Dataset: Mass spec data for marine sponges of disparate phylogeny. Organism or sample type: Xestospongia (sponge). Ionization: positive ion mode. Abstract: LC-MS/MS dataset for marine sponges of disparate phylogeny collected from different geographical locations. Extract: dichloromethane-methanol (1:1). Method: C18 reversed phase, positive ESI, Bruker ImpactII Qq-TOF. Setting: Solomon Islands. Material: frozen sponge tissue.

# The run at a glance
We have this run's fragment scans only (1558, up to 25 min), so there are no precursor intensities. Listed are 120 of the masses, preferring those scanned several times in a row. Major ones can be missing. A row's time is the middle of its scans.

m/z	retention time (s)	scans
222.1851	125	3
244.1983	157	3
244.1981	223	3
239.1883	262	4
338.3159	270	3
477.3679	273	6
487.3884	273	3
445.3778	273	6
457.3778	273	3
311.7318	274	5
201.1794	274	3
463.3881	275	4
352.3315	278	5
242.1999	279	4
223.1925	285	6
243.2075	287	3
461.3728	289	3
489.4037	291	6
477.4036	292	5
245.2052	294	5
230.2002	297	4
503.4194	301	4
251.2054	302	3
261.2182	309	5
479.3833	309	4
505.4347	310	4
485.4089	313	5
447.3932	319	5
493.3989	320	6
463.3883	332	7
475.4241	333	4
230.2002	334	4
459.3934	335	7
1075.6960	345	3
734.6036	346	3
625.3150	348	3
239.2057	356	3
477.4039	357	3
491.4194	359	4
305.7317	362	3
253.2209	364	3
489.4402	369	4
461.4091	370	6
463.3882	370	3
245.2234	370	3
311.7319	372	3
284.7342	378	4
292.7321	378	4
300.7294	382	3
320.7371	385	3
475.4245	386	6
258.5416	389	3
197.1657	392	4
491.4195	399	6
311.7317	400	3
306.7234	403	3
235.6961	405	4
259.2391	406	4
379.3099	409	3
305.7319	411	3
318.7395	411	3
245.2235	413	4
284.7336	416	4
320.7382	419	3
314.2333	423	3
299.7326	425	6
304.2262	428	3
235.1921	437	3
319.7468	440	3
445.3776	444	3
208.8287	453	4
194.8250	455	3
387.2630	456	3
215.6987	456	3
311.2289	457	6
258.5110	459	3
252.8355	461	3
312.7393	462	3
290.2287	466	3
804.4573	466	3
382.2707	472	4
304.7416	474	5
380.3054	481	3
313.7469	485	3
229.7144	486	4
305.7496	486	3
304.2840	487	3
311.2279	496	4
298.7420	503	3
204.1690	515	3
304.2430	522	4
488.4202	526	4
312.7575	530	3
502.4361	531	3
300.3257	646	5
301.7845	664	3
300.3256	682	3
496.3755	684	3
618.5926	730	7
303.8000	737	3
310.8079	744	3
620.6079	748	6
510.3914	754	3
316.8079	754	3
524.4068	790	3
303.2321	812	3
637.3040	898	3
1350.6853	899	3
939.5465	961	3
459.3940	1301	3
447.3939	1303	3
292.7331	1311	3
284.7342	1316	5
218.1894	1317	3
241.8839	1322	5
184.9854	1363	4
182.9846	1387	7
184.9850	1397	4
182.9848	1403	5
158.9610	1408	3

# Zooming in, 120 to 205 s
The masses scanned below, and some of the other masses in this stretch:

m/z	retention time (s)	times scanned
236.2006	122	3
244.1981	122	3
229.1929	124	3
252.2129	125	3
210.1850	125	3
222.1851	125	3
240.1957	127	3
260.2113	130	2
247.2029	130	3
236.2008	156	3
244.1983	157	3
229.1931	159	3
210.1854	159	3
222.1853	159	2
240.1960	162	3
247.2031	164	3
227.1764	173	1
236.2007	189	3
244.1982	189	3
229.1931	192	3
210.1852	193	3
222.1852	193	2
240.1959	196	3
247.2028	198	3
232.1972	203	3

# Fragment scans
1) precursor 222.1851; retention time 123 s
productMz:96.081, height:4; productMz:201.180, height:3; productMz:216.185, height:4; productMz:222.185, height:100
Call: Ion C14H24NO+, likely [M+H]+ of C14H23NO; structure open.

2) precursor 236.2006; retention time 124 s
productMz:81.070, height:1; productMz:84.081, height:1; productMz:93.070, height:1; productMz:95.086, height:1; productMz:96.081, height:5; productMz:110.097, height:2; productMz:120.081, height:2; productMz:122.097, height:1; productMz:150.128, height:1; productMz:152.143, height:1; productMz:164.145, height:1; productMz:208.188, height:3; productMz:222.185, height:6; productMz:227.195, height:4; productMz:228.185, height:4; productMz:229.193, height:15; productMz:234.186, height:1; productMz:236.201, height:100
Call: Tentative composition C15H26NO+.

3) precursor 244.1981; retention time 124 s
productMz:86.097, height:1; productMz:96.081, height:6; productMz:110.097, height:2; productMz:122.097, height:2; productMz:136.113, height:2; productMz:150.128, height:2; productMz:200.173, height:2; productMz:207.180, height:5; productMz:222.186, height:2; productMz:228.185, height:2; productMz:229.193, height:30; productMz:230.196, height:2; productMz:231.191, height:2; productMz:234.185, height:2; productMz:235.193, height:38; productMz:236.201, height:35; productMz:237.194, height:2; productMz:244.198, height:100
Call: Not annotated.

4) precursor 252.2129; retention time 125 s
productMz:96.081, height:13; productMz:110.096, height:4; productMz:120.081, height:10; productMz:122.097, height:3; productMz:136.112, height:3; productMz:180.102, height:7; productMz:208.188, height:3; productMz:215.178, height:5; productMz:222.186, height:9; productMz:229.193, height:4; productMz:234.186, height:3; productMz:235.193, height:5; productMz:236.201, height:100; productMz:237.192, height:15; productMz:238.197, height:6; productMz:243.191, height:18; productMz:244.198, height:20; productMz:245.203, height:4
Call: No annotation.

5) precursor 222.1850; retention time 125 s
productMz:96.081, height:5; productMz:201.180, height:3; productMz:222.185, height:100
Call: Ion C14H24NO+, likely [M+H]+ of C14H23NO; structure open. This scan alone may not settle the call. (p = 0.73).
Annotated peaks: 222.185 C14H24NO+ precursor; 96.081 C6H10N+ loss of C8H14O

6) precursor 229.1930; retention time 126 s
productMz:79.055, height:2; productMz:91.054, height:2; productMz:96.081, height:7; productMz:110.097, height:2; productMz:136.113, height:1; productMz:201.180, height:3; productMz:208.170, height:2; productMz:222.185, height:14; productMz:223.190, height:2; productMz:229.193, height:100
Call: Small ions: 110.097 C7H12N+, 96.081 C6H10N+, 79.055 C6H7+.

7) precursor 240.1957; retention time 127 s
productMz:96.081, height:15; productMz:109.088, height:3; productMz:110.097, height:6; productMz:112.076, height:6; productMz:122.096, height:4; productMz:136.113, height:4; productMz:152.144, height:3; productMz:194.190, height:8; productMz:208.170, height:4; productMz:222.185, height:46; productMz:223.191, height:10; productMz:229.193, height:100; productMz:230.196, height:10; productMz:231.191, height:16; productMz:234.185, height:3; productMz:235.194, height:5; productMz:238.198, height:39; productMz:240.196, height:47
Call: Tentative composition C14H26NO2+. Some main peaks are unassigned, so the spectrum may be mixed.

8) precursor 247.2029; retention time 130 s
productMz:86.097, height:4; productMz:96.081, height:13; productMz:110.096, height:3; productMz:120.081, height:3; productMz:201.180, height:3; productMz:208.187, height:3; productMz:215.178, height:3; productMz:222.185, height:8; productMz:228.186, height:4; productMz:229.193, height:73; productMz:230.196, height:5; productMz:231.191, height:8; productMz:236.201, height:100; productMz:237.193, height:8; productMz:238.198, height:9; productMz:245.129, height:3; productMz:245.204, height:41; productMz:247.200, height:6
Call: Precursor loses H2O to 229.193.

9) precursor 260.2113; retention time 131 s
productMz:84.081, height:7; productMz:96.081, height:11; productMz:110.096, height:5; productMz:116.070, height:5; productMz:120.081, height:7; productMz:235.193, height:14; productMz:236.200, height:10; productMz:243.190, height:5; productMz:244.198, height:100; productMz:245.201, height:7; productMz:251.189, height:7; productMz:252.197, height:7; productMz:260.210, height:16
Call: Small ions: 110.096 C7H12N+, 96.081 C6H10N+, 84.081 C5H10N+.

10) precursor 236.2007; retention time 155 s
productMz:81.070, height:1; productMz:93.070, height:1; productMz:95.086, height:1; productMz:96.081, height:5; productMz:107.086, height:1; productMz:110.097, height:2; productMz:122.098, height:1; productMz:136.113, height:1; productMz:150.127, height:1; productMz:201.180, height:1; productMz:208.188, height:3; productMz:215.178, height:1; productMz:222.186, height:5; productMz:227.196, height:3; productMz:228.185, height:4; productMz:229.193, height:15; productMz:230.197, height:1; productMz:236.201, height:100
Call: Tentative composition C15H26NO+.

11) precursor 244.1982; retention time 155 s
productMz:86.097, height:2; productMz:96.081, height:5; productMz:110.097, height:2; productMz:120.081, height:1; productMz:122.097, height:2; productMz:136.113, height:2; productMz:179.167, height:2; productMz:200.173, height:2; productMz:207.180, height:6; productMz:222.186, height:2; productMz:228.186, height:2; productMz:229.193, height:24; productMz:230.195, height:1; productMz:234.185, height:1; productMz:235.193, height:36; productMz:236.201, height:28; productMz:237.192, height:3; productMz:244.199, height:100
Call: No annotation.

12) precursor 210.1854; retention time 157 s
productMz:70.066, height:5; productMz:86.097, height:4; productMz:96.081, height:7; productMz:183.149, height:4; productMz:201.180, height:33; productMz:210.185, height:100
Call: Small ions: 96.081 C6H10N+, 86.097 C5H12N+, 70.066 C4H8N+.

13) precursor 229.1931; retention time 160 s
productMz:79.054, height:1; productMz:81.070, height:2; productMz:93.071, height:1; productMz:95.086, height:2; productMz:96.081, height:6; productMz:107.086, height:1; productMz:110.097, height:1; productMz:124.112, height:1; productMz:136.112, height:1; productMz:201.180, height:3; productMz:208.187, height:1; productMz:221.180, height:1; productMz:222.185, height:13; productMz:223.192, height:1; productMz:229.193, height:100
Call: Small ions: 110.097 C7H12N+, 107.086 C8H11+, 96.081 C6H10N+, 95.086 C7H11+, 93.071 C7H9+, 81.070 C6H9+, 79.054 C6H7+.

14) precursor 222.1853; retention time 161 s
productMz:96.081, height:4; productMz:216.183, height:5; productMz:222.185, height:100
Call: Tentative composition C14H24NO+. Another ion of the same compound would help confirm this.

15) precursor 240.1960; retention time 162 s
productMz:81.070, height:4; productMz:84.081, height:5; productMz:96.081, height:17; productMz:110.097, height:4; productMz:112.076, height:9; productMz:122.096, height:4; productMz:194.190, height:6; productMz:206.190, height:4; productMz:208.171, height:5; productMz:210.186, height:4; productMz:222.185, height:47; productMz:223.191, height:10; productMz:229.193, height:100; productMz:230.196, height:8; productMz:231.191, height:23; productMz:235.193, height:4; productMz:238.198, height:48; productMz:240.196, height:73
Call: Tentative composition C14H26NO2+. Some main peaks are unassigned, so the spectrum may be mixed.

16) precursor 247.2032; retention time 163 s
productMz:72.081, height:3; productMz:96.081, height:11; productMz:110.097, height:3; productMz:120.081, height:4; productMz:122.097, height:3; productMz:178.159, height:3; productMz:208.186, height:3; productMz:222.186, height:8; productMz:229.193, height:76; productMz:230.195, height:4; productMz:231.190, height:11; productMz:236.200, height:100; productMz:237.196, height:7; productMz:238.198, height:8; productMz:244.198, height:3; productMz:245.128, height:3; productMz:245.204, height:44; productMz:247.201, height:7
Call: Precursor loses H2O to 229.193.

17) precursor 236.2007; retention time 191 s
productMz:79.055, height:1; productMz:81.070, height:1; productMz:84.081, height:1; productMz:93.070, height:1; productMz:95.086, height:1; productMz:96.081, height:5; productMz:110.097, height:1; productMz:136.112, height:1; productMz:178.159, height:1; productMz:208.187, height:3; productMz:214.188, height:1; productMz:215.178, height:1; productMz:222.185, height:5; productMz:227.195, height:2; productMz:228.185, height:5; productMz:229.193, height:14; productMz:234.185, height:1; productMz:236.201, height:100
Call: Tentative composition C15H26NO+.

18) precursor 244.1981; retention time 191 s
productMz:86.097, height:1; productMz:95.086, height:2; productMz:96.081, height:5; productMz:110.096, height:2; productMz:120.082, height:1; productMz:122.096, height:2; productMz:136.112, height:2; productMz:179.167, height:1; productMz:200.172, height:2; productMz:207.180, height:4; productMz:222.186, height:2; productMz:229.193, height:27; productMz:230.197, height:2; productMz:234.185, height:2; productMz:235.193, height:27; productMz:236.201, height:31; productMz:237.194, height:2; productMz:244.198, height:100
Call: No annotation.

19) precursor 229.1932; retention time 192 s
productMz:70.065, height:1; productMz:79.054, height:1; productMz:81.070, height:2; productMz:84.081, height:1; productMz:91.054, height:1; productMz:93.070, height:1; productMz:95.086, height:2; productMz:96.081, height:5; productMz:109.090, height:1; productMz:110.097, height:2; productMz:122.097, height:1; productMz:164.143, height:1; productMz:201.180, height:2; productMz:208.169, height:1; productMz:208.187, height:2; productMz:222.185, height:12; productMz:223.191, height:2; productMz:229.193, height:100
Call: Small ions: 96.081 C6H10N+, 95.086 C7H11+, 93.070 C7H9+, 91.054 C7H7+, 81.070 C6H9+, 79.054 C6H7+.

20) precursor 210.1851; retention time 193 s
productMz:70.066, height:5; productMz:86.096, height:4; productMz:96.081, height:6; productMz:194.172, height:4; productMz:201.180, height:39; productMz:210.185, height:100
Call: Small ions: 96.081 C6H10N+, 86.096 C5H12N+, 70.066 C4H8N+.

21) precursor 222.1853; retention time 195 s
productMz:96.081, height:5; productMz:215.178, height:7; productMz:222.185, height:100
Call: Tentative composition C14H24NO+. Another ion of the same compound would help confirm this.

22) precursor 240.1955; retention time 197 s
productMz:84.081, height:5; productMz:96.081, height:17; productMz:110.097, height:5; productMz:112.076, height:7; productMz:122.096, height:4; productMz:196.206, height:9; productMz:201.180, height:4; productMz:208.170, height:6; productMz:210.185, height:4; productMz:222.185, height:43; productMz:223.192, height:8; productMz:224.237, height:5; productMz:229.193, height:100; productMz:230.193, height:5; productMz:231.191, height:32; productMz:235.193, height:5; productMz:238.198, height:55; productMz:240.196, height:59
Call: Tentative composition C14H26NO2+. Some main peaks are unassigned, so the spectrum may be mixed.

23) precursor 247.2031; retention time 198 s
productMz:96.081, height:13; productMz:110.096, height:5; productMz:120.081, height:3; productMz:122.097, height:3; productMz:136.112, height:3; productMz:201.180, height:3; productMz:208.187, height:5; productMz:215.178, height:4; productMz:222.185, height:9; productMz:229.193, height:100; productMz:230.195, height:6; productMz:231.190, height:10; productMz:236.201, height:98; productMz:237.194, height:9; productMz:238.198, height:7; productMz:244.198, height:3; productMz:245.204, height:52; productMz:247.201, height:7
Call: Precursor loses H2O to 229.193.

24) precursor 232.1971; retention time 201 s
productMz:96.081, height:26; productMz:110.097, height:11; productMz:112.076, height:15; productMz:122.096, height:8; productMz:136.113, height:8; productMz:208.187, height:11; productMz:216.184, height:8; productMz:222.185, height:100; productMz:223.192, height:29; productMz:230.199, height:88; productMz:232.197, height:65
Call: No annotation.

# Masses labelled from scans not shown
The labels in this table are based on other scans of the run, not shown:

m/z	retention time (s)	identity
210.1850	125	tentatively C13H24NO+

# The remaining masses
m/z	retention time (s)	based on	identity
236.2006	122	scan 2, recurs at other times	tentatively C15H26NO+ (perhaps background, or a peak's tail)
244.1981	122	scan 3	unknown
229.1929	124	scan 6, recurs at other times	unknown (perhaps background, or a peak's tail)
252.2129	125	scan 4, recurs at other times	unknown (perhaps background, or a peak's tail)
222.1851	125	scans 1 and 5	probably C14H23NO [M+H]+
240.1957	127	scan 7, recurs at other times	tentatively C14H26NO2+ (the spectrum may be mixed) (perhaps background, or a peak's tail)
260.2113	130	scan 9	unknown
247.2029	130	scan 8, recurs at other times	unknown (perhaps background, or a peak's tail)
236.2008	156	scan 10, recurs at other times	tentatively C15H26NO+ (perhaps background, or a peak's tail)
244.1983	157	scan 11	unknown
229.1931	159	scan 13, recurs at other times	unknown (perhaps background, or a peak's tail)
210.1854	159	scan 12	unknown
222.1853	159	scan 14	tentatively C14H24NO+
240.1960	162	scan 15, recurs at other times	tentatively C14H26NO2+ (the spectrum may be mixed) (perhaps background, or a peak's tail)
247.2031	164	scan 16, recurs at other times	unknown (perhaps background, or a peak's tail)
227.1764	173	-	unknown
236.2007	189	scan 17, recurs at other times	tentatively C15H26NO+ (perhaps background, or a peak's tail)
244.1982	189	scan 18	unknown
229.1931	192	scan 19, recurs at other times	unknown (perhaps background, or a peak's tail)
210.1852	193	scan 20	unknown
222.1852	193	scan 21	tentatively C14H24NO+
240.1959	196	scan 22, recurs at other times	tentatively C14H26NO2+ (the spectrum may be mixed) (perhaps background, or a peak's tail)
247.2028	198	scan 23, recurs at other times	unknown (perhaps background, or a peak's tail)
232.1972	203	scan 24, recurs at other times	unknown (perhaps background, or a peak's tail)